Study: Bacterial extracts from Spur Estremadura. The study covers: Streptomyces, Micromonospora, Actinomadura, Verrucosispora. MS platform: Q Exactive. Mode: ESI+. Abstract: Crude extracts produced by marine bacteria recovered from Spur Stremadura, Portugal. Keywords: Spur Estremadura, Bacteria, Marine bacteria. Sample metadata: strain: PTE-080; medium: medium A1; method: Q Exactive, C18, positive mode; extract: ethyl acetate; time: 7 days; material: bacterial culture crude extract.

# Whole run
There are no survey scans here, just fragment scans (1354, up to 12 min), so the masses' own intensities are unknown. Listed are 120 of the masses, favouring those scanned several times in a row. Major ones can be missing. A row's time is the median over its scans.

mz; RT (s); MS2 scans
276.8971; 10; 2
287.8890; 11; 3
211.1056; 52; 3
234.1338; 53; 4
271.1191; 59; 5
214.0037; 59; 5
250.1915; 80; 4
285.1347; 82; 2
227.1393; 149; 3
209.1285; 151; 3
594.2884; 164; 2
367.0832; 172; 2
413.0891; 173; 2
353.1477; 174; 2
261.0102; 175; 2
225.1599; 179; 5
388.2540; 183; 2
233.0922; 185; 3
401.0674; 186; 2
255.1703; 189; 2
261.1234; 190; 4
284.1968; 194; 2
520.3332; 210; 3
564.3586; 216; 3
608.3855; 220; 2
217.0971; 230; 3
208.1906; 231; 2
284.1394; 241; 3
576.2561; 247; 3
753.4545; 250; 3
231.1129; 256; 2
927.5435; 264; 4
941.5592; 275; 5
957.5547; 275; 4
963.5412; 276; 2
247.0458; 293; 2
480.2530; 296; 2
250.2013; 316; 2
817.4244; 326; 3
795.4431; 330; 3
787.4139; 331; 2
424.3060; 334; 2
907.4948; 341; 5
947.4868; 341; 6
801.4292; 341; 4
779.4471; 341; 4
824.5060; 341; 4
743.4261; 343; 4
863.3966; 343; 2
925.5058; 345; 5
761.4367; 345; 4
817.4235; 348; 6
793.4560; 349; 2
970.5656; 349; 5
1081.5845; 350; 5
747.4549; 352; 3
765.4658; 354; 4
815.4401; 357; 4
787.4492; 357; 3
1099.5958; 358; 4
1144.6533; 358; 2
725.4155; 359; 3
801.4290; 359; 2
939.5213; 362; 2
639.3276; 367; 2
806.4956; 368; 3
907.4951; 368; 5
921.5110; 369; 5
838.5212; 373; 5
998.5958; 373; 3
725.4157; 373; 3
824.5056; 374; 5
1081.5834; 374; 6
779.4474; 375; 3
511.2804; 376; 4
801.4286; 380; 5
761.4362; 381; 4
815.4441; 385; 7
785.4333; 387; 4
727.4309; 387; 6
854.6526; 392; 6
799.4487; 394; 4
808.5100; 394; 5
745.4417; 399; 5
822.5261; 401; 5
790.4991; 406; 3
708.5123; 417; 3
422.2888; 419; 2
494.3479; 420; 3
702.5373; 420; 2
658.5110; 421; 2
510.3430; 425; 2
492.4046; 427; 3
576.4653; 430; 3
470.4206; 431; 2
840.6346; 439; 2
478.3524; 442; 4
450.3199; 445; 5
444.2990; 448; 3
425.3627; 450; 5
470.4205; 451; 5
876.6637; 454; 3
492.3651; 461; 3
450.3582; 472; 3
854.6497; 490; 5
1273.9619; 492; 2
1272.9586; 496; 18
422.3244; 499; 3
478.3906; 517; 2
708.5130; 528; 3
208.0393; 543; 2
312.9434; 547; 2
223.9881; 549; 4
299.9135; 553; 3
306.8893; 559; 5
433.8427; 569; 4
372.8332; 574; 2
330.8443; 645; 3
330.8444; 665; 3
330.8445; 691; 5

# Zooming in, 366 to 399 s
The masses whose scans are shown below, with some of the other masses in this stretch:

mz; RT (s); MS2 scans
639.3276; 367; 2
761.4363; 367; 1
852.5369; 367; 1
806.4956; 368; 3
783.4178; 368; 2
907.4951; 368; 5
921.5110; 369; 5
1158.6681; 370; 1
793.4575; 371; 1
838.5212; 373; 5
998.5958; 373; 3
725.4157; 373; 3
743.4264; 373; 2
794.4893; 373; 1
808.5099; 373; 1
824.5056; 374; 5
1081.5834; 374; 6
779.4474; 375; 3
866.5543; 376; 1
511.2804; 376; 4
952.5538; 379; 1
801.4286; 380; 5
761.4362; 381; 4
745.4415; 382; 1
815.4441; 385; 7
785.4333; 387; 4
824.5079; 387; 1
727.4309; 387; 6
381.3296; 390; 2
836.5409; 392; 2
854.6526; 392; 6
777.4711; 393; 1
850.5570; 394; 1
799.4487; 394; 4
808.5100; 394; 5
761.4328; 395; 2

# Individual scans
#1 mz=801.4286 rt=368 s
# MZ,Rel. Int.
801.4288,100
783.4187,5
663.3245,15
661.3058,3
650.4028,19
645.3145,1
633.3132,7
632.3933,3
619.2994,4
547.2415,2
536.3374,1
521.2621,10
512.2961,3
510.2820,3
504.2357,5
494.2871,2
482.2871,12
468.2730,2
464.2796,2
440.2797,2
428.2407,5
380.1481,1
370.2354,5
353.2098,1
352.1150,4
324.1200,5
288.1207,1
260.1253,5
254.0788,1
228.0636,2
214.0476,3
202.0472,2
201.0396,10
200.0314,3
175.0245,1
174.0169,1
Tentative: Factumycin (C44H62N2O10, [M+Na]+), CC=CC=CC1OC(O)(C(CC)C(=O)NCC=CC=C(C)C(OC)C(C)C(O)C(O)C=CC=CC=CC=C(C)C(=O)c2c(O)ccn(C)c2=O)CC(O)C1(C)C, or a close isomer. The spectrum does not place double bonds or branches.
Assigned peaks: m/z 801.4288 precursor | m/z 783.4187 C44H60N2NaO9+ (H2O lost) | m/z 633.3132 C34H46N2NaO8+ (C10H16O2 lost) | m/z 547.2415 C29H36N2NaO7+ | m/z 521.2621 C28H38N2NaO6+ | m/z 510.2820 C28H41NNaO6+ | m/z 504.2357 C28H35NNaO6+ | m/z 482.2871 C27H41NNaO5+ | m/z 428.2407 C23H35NNaO5+ | m/z 370.2354 C21H33NNaO3+ | m/z 352.1150 C18H19NNaO5+ | m/z 324.1200 C17H19NNaO4+ | m/z 288.1207 C14H19NNaO4+ | m/z 260.1253 C13H19NNaO3+ | m/z 254.0788 C13H13NNaO3+ | m/z 228.0636 C11H11NNaO3+ | m/z 214.0476 C10H9NNaO3+ | m/z 202.0472 C9H9NNaO3+ | m/z 201.0396 C8H9O6+ | m/z 200.0314 C9H7NNaO3+ | m/z 175.0245 C6H7O6+ | m/z 174.0169 C7H5NNaO3+

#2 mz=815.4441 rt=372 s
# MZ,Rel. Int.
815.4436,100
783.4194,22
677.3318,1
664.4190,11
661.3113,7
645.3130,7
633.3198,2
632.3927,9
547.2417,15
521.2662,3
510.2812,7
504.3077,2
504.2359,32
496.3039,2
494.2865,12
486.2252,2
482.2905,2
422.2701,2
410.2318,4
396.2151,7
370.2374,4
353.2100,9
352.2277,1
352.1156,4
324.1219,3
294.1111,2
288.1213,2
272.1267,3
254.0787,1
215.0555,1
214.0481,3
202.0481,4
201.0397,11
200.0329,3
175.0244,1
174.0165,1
[M+Na]+ of C45H64N2O10; a weak lead is Factumycin, CC=CC=CC1OC(OC)(C(CC)C(=O)NCC=CC=C(C)C(OC)C(C)C(O)C(O)C=CC=CC=CC=C(C)C(=O)c2c(O)ccn(C)c2=O)CC(O)C1(C)C or something close to it.
Possible structures for C45H64N2O10 [M+Na]+ (probability): Factumycin, CC=CC=CC1OC(OC)(C(CC)C(=O)NCC=CC=C(C)C(OC)C(C)C(O)C(O)C=CC=CC=CC=C(C)C(=O)c2c(O)ccn(C)c2=O)CC(O)C1(C)C, p=0.41 | not listed, p=0.59
Assigned peaks: m/z 815.4436 precursor | m/z 783.4194 C44H60N2NaO9+ (CH4O lost) | m/z 645.3130 C35H46N2NaO8+ (C10H18O2 lost) | m/z 633.3198 C36H45N2O8+ (C9H19NaO2 lost) | m/z 510.2812 C28H41NNaO6+ | m/z 504.3077 C30H43NNaO4+ | m/z 504.2359 C28H35NNaO6+ | m/z 494.2865 C28H41NNaO5+ | m/z 486.2252 C28H33NNaO5+ | m/z 422.2701 C27H36NO3+ | m/z 396.2151 C22H31NNaO4+ | m/z 352.2277 C23H30NO2+ | m/z 352.1156 C18H19NNaO5+ | m/z 294.1111 C16H17NNaO3+ | m/z 288.1213 C14H19NNaO4+ | m/z 272.1267 C14H19NNaO3+ | m/z 254.0787 C13H13NNaO3+ | m/z 215.0555 C9H11O6+ | m/z 214.0481 C10H9NNaO3+ | m/z 202.0481 C9H9NNaO3+ | m/z 201.0397 C8H9O6+ | m/z 200.0329 C9H7NNaO3+ | m/z 175.0244 C6H7O6+ | m/z 174.0165 C7H5NNaO3+

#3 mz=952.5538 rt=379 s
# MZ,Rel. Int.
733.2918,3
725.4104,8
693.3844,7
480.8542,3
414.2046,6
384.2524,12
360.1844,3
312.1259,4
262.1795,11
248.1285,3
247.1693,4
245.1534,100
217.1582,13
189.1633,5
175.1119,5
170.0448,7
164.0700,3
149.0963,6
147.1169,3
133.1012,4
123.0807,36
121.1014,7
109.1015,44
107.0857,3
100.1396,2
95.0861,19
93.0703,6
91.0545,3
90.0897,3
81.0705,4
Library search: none. No confident formula. By mass alone: 149.0963 C10H13O+, 123.0807 C8H11O+, 121.1014 C9H13+, 109.1015 C8H13+, 95.0861 C7H11+, 93.0703 C7H9+.

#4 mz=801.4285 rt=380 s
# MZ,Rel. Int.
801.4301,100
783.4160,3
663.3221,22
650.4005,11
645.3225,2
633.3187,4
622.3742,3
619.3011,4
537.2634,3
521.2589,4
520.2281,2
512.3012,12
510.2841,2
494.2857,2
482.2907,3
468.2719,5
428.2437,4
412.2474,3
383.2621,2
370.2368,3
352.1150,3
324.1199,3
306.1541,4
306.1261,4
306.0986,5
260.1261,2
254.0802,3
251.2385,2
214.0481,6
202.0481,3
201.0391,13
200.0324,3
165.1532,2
Composition C44H62N2NaO10+; not identified further.
Assigned peaks: m/z 801.4301 precursor | m/z 783.4160 C44H60N2NaO9+ (H2O lost) | m/z 645.3225 C42H45O6+ | m/z 537.2634 C33H38NaO5+ | m/z 521.2589 C25H40NNaO9+• | m/z 482.2907 C29H40NO5+ | m/z 468.2719 C26H39NNaO5+ | m/z 428.2437 C25H34NO5+ | m/z 383.2621 C28H33N+• | m/z 352.1150 C18H19NNaO5+ | m/z 324.1199 C17H19NNaO4+ | m/z 306.1541 C13H24NO7+ | m/z 306.1261 C21H17NNa+ | m/z 306.0986 C15H16NO6+ | m/z 260.1261 C13H19NNaO3+ | m/z 214.0481 C10H9NNaO3+ | m/z 202.0481 C9H9NNaO3+ | m/z 201.0391 C8H9O6+ | m/z 200.0324 C9H7NNaO3+

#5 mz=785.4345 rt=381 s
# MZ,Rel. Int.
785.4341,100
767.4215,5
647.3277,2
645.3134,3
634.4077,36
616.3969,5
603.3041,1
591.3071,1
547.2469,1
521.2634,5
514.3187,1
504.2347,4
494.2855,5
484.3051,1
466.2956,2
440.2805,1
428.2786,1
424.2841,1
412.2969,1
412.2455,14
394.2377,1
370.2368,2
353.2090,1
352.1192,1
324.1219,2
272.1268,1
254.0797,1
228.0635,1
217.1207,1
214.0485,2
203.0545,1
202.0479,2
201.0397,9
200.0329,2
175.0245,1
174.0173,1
Level 3: related to the [M+Na]+ ion of Factumycin, CC=CC=CC1OC(O)(C(CC)C(=O)NCC=CC=C(C)C(OC)C(C)C(O)C(O)C=CC=CC=CC=C(C)C(=O)c2c(O)ccn(C)c2=O)CC(O)C1(C)C, with -O (-15.9949 Da). (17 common, 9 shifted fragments) Ion C44H62N2NaO9+, neutral C44H62N2O9. The scaffold is a hypothesis.
Assigned peaks: m/z 785.4341 precursor | m/z 767.4215 C44H60N2NaO8+ (H2O lost) | m/z 645.3134 C35H46N2NaO8+ (C9H16O lost) | m/z 616.3969 C37H55NNaO5+ (C7H7NO4 lost) | m/z 547.2469 C31H35N2O7+ | m/z 504.2347 C28H35NNaO6+ | m/z 466.2956 C29H40NO4+ | m/z 440.2805 C27H38NO4+ | m/z 412.2455 C23H35NNaO4+ | m/z 394.2377 C25H32NO3+ | m/z 352.1192 C20H18NO5+ | m/z 272.1268 C14H19NNaO3+ | m/z 254.0797 C13H13NNaO3+ | m/z 228.0635 C11H11NNaO3+ | m/z 214.0485 C10H9NNaO3+ | m/z 202.0479 C9H9NNaO3+ | m/z 201.0397 C8H9O6+ | m/z 200.0329 C9H7NNaO3+ | m/z 175.0245 C6H7O6+

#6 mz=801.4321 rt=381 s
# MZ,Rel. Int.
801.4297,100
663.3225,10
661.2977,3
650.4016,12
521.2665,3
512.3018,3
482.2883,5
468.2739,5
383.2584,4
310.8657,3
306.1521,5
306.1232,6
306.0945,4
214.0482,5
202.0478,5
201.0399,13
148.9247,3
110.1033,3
Likely Factumycin, CC=CC=CC1OC(O)(C(CC)C(=O)NCC=CC=C(C)C(OC)C(C)C(O)C(O)C=CC=CC=CC=C(C)C(=O)c2c(O)ccn(C)c2=O)CC(O)C1(C)C or a close isomer (C44H62N2O10, [M+Na]+). A better scan would help confirm this.
Possible structures for C44H62N2O10 [M+Na]+ (probability): Factumycin, CC=CC=CC1OC(O)(C(CC)C(=O)NCC=CC=C(C)C(OC)C(C)C(O)C(O)C=CC=CC=CC=C(C)C(=O)c2c(O)ccn(C)c2=O)CC(O)C1(C)C, p=0.21 | not listed, p=0.79
Assigned peaks: m/z 801.4297 precursor | m/z 663.3225 C35H48N2NaO9+ (C9H14O lost) | m/z 661.2977 C36H46NaO10+ (C8H16N2 lost) | m/z 650.4016 C37H57NNaO7+ (C7H5NO3 lost) | m/z 512.3018 C30H42NO6+ | m/z 383.2584 C25H35O3+ | m/z 306.1521 C11H25NNaO7+ | m/z 306.1232 C18H19NaO3+• | m/z 306.0945 C13H17NNaO6+ | m/z 214.0482 C10H9NNaO3+ | m/z 202.0478 C9H9NNaO3+ | m/z 201.0399 C8H9O6+

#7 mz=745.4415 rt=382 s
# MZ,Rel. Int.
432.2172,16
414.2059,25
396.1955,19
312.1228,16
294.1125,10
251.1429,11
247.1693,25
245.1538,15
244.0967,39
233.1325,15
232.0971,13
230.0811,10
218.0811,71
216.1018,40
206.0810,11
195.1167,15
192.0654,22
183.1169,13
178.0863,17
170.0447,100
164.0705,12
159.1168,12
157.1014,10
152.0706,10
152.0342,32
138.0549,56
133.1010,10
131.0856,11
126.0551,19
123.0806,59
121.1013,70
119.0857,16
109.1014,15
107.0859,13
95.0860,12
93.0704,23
Ion formula probably C44H61N2O8+.
Assigned peaks: m/z 432.2172 C27H30NO4+ | m/z 414.2059 C27H28NO3+ | m/z 396.1955 C27H26NO2+ | m/z 312.1228 C18H18NO4+ | m/z 294.1125 C18H16NO3+ | m/z 251.1429 C18H19O+ | m/z 247.1693 C16H23O2+ | m/z 245.1538 C16H21O2+ | m/z 244.0967 C14H14NO3+ | m/z 233.1325 C18H17+ | m/z 232.0971 C13H14NO3+ | m/z 230.0811 C13H12NO3+ | m/z 218.0811 C12H12NO3+ | m/z 216.1018 C13H14NO2+ | m/z 206.0810 C11H12NO3+ | m/z 195.1167 C15H15+ | m/z 192.0654 C10H10NO3+ | m/z 183.1169 C14H15+ | m/z 178.0863 C10H12NO2+ | m/z 170.0447 C7H8NO4+ | m/z 164.0705 C9H10NO2+ | m/z 159.1168 C12H15+ | m/z 157.1014 C12H13+ | m/z 152.0706 C8H10NO2+ | m/z 152.0342 C7H6NO3+ | m/z 138.0549 C7H8NO2+ | m/z 133.1010 C10H13+ | m/z 131.0856 C10H11+ | m/z 126.0551 C6H8NO2+ | m/z 123.0806 C8H11O+ | m/z 121.1013 C9H13+ | m/z 119.0857 C9H11+ | m/z 109.1014 C8H13+ | m/z 107.0859 C8H11+ | m/z 95.0860 C7H11+ | m/z 93.0704 C7H9+

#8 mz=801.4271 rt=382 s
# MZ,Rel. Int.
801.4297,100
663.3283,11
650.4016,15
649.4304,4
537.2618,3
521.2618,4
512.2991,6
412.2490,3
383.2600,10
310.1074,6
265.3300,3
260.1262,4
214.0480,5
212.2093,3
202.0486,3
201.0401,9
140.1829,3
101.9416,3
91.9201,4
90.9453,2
Likely Factumycin, CC=CC=CC1OC(O)(C(CC)C(=O)NCC=CC=C(C)C(OC)C(C)C(O)C(O)C=CC=CC=CC=C(C)C(=O)c2c(O)ccn(C)c2=O)CC(O)C1(C)C or a close isomer (C44H62N2O10, [M+Na]+). A better scan would help confirm this.
Possible structures for C44H62N2O10 [M+Na]+ (probability): Factumycin, CC=CC=CC1OC(O)(C(CC)C(=O)NCC=CC=C(C)C(OC)C(C)C(O)C(O)C=CC=CC=CC=C(C)C(=O)c2c(O)ccn(C)c2=O)CC(O)C1(C)C, p=0.21 | not listed, p=0.79
Assigned peaks: m/z 801.4297 precursor | m/z 650.4016 C37H57NNaO7+ (C7H5NO3 lost) | m/z 521.2618 C28H38N2NaO6+ | m/z 412.2490 C25H34NO4+ | m/z 383.2600 C25H35O3+ | m/z 310.1074 C18H16NO4+ | m/z 260.1262 C13H19NNaO3+ | m/z 214.0480 C10H9NNaO3+ | m/z 202.0486 C9H9NNaO3+ | m/z 201.0401 C8H9O6+

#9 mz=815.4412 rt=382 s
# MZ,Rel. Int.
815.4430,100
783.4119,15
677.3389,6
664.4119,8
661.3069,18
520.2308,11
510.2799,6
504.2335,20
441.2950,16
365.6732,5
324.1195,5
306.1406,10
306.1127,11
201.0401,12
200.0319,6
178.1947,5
Likely formula C45H64N2O10 ([M+Na]+, ion C45H64N2NaO10+). A better scan would help confirm this.
Possible structures for C45H64N2O10 [M+Na]+ (probability): Factumycin, CC=CC=CC1OC(OC)(C(CC)C(=O)NCC=CC=C(C)C(OC)C(C)C(O)C(O)C=CC=CC=CC=C(C)C(=O)c2c(O)ccn(C)c2=O)CC(O)C1(C)C, p=0.29 | not listed, p=0.71
Assigned peaks: m/z 815.4430 precursor | m/z 677.3389 C36H50N2NaO9+ (C9H14O lost) | m/z 661.3069 C35H46N2NaO9+ (C10H18O lost) | m/z 510.2799 C25H43NaO9+• | m/z 324.1195 C17H19NNaO4+ | m/z 306.1127 C19H16NO3+ | m/z 201.0401 C8H9O6+ | m/z 200.0319 C9H7NNaO3+

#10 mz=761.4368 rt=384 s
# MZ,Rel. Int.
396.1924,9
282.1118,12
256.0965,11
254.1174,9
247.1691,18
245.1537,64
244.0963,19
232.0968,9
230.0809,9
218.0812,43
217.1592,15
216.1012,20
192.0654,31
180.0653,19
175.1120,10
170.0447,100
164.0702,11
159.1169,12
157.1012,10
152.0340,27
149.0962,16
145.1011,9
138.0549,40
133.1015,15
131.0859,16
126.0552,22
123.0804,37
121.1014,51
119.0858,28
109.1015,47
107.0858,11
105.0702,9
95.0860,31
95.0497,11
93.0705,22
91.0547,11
Composition C44H61N2O9+; not identified further.
Assigned peaks: m/z 282.1118 C17H16NO3+ | m/z 256.0965 C15H14NO3+ | m/z 254.1174 C16H16NO2+ | m/z 247.1691 C16H23O2+ | m/z 245.1537 C16H21O2+ | m/z 244.0963 C14H14NO3+ | m/z 232.0968 C13H14NO3+ | m/z 230.0809 C13H12NO3+ | m/z 218.0812 C12H12NO3+ | m/z 217.1592 C15H21O+ | m/z 216.1012 C13H14NO2+ | m/z 192.0654 C10H10NO3+ | m/z 180.0653 C9H10NO3+ | m/z 175.1120 C12H15O+ | m/z 170.0447 C7H8NO4+ | m/z 164.0702 C9H10NO2+ | m/z 159.1169 C12H15+ | m/z 157.1012 C12H13+ | m/z 152.0340 C7H6NO3+ | m/z 149.0962 C10H13O+ | m/z 145.1011 C11H13+ | m/z 138.0549 C7H8NO2+ | m/z 133.1015 C10H13+ | m/z 131.0859 C10H11+ | m/z 126.0552 C6H8NO2+ | m/z 123.0804 C8H11O+ | m/z 121.1014 C9H13+ | m/z 119.0858 C9H11+ | m/z 109.1015 C8H13+ | m/z 107.0858 C8H11+ | m/z 105.0702 C8H9+ | m/z 95.0860 C7H11+ | m/z 95.0497 C6H7O+ | m/z 93.0705 C7H9+ | m/z 91.0547 C7H7+

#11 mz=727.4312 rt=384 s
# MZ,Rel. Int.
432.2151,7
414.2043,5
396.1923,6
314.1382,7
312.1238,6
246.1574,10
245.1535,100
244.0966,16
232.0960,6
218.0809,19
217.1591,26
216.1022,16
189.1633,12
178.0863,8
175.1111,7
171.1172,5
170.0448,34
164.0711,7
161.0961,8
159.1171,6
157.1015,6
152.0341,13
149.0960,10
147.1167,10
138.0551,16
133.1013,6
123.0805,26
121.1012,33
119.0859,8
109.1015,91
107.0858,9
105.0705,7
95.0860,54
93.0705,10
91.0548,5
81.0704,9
Ion formula probably C44H59N2O7+. Another ion of the same compound would help confirm this.
Assigned peaks: m/z 314.1382 C18H20NO4+ | m/z 312.1238 C18H18NO4+ | m/z 245.1535 C16H21O2+ | m/z 244.0966 C14H14NO3+ | m/z 232.0960 C13H14NO3+ | m/z 218.0809 C12H12NO3+ | m/z 217.1591 C15H21O+ | m/z 216.1022 C13H14NO2+ | m/z 189.1633 C14H21+ | m/z 178.0863 C10H12NO2+ | m/z 175.1111 C12H15O+ | m/z 171.1172 C13H15+ | m/z 170.0448 C7H8NO4+ | m/z 164.0711 C9H10NO2+ | m/z 161.0961 C11H13O+ | m/z 159.1171 C12H15+ | m/z 157.1015 C12H13+ | m/z 152.0341 C7H6NO3+ | m/z 149.0960 C10H13O+ | m/z 147.1167 C11H15+ | m/z 138.0551 C7H8NO2+ | m/z 133.1013 C10H13+ | m/z 123.0805 C8H11O+ | m/z 121.1012 C9H13+ | m/z 119.0859 C9H11+ | m/z 109.1015 C8H13+ | m/z 107.0858 C8H11+ | m/z 105.0705 C8H9+ | m/z 95.0860 C7H11+ | m/z 93.0705 C7H9+ | m/z 91.0548 C7H7+ | m/z 81.0704 C6H9+

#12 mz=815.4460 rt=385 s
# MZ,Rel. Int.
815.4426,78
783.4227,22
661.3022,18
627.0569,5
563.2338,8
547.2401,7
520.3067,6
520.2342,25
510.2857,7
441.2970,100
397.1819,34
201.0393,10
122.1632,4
Likely formula C45H64N2O10 ([M+Na]+, ion C45H64N2NaO10+). A better scan would help confirm this.
Possible structures for C45H64N2O10 [M+Na]+ (probability): Factumycin, CC=CC=CC1OC(OC)(C(CC)C(=O)NCC=CC=C(C)C(OC)C(C)C(O)C(O)C=CC=CC=CC=C(C)C(=O)c2c(O)ccn(C)c2=O)CC(O)C1(C)C, p=0.29 | not listed, p=0.71
Assigned peaks: m/z 815.4426 precursor | m/z 783.4227 C44H60N2NaO9+ (CH4O lost) | m/z 547.2401 C29H36N2NaO7+ | m/z 520.3067 C32H42NO5+ | m/z 520.2342 C30H34NO7+ | m/z 510.2857 C30H40NO6+ | m/z 201.0393 C8H9O6+

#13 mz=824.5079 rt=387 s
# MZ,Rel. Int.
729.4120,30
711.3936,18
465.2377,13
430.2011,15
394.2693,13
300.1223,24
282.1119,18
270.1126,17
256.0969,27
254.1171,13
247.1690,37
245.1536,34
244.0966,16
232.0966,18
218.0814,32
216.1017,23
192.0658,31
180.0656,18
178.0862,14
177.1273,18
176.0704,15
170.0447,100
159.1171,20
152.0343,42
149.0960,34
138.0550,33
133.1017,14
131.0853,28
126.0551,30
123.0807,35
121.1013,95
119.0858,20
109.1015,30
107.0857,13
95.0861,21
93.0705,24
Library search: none. No confident formula. By mass alone: 159.1171 C12H15+, 138.0550 C7H8NO2+, 133.1017 C10H13+, 131.0853 C10H11+, 126.0551 C6H8NO2+, 123.0807 C8H11O+, 121.1013 C9H13+, 119.0858 C9H11+, 109.1015 C8H13+, 107.0857 C8H11+, 95.0861 C7H11+, 93.0705 C7H9+.

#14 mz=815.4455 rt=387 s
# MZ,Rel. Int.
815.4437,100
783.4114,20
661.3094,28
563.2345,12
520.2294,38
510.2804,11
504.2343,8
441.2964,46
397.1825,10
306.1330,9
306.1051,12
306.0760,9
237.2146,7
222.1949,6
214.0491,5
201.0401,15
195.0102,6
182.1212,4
[M+Na]+ of C45H64N2O10; a weak lead is Factumycin, CC=CC=CC1OC(OC)(C(CC)C(=O)NCC=CC=C(C)C(OC)C(C)C(O)C(O)C=CC=CC=CC=C(C)C(=O)c2c(O)ccn(C)c2=O)CC(O)C1(C)C or something close to it. A better scan would help confirm this.
Possible structures for C45H64N2O10 [M+Na]+ (probability): Factumycin, CC=CC=CC1OC(OC)(C(CC)C(=O)NCC=CC=C(C)C(OC)C(C)C(O)C(O)C=CC=CC=CC=C(C)C(=O)c2c(O)ccn(C)c2=O)CC(O)C1(C)C, p=0.33 | not listed, p=0.67
Assigned peaks: m/z 815.4437 precursor | m/z 563.2345 C29H36N2NaO8+ | m/z 520.2294 C28H35NNaO7+ | m/z 504.2343 C28H35NNaO6+ | m/z 306.0760 C18H12NO4+ | m/z 214.0491 C12H8NO3+ | m/z 201.0401 C8H9O6+

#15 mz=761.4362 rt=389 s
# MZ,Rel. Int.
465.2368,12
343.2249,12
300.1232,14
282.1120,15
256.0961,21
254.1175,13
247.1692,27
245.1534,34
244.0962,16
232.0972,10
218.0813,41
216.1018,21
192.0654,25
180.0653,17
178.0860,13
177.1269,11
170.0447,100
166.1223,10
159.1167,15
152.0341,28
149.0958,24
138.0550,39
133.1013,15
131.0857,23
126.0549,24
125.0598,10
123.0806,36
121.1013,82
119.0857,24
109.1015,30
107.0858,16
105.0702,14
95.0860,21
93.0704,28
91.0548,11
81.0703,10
Composition C44H61N2O9+; not identified further.
Assigned peaks: m/z 300.1232 C17H18NO4+ | m/z 282.1120 C17H16NO3+ | m/z 256.0961 C15H14NO3+ | m/z 254.1175 C16H16NO2+ | m/z 247.1692 C16H23O2+ | m/z 245.1534 C16H21O2+ | m/z 244.0962 C14H14NO3+ | m/z 232.0972 C13H14NO3+ | m/z 218.0813 C12H12NO3+ | m/z 216.1018 C13H14NO2+ | m/z 192.0654 C10H10NO3+ | m/z 180.0653 C9H10NO3+ | m/z 178.0860 C10H12NO2+ | m/z 177.1269 C12H17O+ | m/z 170.0447 C7H8NO4+ | m/z 166.1223 C10H16NO+ | m/z 159.1167 C12H15+ | m/z 152.0341 C7H6NO3+ | m/z 149.0958 C10H13O+ | m/z 138.0550 C7H8NO2+ | m/z 133.1013 C10H13+ | m/z 131.0857 C10H11+ | m/z 126.0549 C6H8NO2+ | m/z 125.0598 C7H9O2+ | m/z 123.0806 C8H11O+ | m/z 121.1013 C9H13+ | m/z 119.0857 C9H11+ | m/z 109.1015 C8H13+ | m/z 107.0858 C8H11+ | m/z 105.0702 C8H9+ | m/z 95.0860 C7H11+ | m/z 93.0704 C7H9+ | m/z 91.0548 C7H7+ | m/z 81.0703 C6H9+

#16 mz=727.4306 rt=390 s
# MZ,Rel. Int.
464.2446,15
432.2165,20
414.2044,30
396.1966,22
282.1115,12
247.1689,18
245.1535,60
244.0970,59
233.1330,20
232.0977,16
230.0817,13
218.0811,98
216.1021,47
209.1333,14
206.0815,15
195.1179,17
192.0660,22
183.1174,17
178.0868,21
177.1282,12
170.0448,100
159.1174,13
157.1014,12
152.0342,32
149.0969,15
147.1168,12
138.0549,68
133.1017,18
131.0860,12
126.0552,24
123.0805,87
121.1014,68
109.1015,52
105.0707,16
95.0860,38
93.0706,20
Ion formula probably C44H59N2O7+. Another ion of the same compound would help confirm this.
Assigned peaks: m/z 464.2446 C28H34NO5+ | m/z 432.2165 C27H30NO4+ | m/z 414.2044 C24H30O6+• | m/z 396.1966 C27H26NO2+ | m/z 282.1115 C17H16NO3+ | m/z 247.1689 C16H23O2+ | m/z 245.1535 C16H21O2+ | m/z 244.0970 C14H14NO3+ | m/z 233.1330 C18H17+ | m/z 232.0977 C13H14NO3+ | m/z 230.0817 C13H12NO3+ | m/z 218.0811 C12H12NO3+ | m/z 216.1021 C13H14NO2+ | m/z 209.1333 C16H17+ | m/z 206.0815 C11H12NO3+ | m/z 195.1179 C15H15+ | m/z 192.0660 C10H10NO3+ | m/z 183.1174 C14H15+ | m/z 178.0868 C10H12NO2+ | m/z 177.1282 C12H17O+ | m/z 170.0448 C7H8NO4+ | m/z 159.1174 C12H15+ | m/z 157.1014 C12H13+ | m/z 152.0342 C7H6NO3+ | m/z 149.0969 C10H13O+ | m/z 147.1168 C11H15+ | m/z 138.0549 C7H8NO2+ | m/z 133.1017 C10H13+ | m/z 131.0860 C10H11+ | m/z 126.0552 C6H8NO2+ | m/z 123.0805 C8H11O+ | m/z 121.1014 C9H13+ | m/z 109.1015 C8H13+ | m/z 105.0707 C8H9+ | m/z 95.0860 C7H11+ | m/z 93.0706 C7H9+

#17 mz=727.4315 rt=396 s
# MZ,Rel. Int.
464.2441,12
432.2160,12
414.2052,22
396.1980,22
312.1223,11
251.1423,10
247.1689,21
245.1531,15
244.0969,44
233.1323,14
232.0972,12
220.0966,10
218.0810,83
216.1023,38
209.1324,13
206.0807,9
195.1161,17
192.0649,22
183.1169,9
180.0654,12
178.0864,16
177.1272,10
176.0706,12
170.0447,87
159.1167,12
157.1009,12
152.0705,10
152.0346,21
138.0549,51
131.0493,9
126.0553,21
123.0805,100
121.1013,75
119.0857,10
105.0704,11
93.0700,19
Ion formula probably C44H59N2O7+. Another ion of the same compound would help confirm this.
Assigned peaks: m/z 464.2441 C28H34NO5+ | m/z 432.2160 C27H30NO4+ | m/z 414.2052 C27H28NO3+ | m/z 396.1980 C27H26NO2+ | m/z 312.1223 C18H18NO4+ | m/z 251.1423 C18H19O+ | m/z 247.1689 C16H23O2+ | m/z 245.1531 C16H21O2+ | m/z 244.0969 C14H14NO3+ | m/z 233.1323 C18H17+ | m/z 232.0972 C13H14NO3+ | m/z 220.0966 C12H14NO3+ | m/z 218.0810 C12H12NO3+ | m/z 216.1023 C13H14NO2+ | m/z 209.1324 C16H17+ | m/z 206.0807 C11H12NO3+ | m/z 195.1161 C15H15+ | m/z 192.0649 C10H10NO3+ | m/z 183.1169 C14H15+ | m/z 180.0654 C9H10NO3+ | m/z 178.0864 C10H12NO2+ | m/z 177.1272 C12H17O+ | m/z 176.0706 C10H10NO2+ | m/z 170.0447 C7H8NO4+ | m/z 159.1167 C12H15+ | m/z 157.1009 C12H13+ | m/z 152.0705 C8H10NO2+ | m/z 152.0346 C7H6NO3+ | m/z 138.0549 C7H8NO2+ | m/z 131.0493 C9H7O+ | m/z 126.0553 C6H8NO2+ | m/z 123.0805 C8H11O+ | m/z 121.1013 C9H13+ | m/z 119.0857 C9H11+ | m/z 105.0704 C8H9+ | m/z 93.0700 C7H9+

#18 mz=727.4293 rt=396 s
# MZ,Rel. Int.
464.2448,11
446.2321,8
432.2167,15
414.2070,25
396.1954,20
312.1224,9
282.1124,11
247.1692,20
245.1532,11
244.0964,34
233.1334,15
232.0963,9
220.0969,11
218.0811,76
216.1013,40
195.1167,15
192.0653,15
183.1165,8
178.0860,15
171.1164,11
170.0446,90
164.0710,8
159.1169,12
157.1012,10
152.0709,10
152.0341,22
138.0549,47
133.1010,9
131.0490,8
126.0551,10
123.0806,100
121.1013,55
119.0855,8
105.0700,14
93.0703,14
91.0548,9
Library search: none. No confident formula. By mass alone: 171.1164 C13H15+, 159.1169 C12H15+, 157.1012 C12H13+, 152.0709 C8H10NO2+, 133.1010 C10H13+, 126.0551 C6H8NO2+, 123.0806 C8H11O+, 121.1013 C9H13+, 119.0855 C9H11+, 105.0700 C8H9+, 93.0703 C7H9+, 91.0548 C7H7+.

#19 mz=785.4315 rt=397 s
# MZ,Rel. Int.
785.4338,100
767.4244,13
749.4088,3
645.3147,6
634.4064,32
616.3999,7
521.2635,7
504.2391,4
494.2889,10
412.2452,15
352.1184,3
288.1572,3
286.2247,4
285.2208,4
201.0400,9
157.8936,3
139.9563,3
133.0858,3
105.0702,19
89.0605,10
Likely formula C44H62N2O9 ([M+Na]+, ion C44H62N2NaO9+).
Assigned peaks: m/z 785.4338 precursor | m/z 767.4244 C44H60N2NaO8+ (H2O lost) | m/z 634.4064 C37H57NNaO6+ (C7H5NO3 lost) | m/z 504.2391 C30H34NO6+ | m/z 412.2452 C23H35NNaO4+ | m/z 352.1184 C20H18NO5+ | m/z 288.1572 C15H23NNaO3+ | m/z 285.2208 C20H29O+ | m/z 201.0400 C8H9O6+ | m/z 105.0702 C8H9+

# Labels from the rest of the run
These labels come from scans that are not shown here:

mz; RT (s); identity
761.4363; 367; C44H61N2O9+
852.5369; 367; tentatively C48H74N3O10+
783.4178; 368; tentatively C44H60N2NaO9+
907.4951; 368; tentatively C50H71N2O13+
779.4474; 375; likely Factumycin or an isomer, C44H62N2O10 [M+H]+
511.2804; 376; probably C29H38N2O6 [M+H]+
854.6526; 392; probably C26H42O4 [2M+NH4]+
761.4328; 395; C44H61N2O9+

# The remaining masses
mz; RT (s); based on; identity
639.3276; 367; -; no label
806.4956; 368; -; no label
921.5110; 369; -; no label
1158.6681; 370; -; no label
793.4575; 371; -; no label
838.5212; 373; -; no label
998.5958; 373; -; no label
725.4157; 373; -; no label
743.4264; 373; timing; probably [M+H-2H2O]+ of the molecule that gives 779.4474 (likely Factumycin or an isomer)
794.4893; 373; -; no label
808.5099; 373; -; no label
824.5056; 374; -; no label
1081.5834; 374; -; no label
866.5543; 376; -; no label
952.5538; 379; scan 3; no label
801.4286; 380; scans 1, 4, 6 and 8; likely Factumycin or an isomer, C44H62N2O10 [M+Na]+
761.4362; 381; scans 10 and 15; C44H61N2O9+
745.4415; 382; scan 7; tentatively C44H61N2O8+
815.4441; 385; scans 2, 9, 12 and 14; tentatively Factumycin or an isomer, C45H64N2O10 [M+Na]+
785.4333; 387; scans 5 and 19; probably C44H62N2O9 [M+Na]+
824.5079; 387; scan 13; no label
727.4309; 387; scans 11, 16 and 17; tentatively C44H59N2O7+
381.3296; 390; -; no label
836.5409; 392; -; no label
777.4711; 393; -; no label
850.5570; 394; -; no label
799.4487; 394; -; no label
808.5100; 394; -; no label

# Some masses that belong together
- At 375 s, 2 masses probably come from one molecule, likely Factumycin or an isomer (C44H62N2O10): 779.4474 [M+H]+ and 743.4264 [M+H-2H2O]+.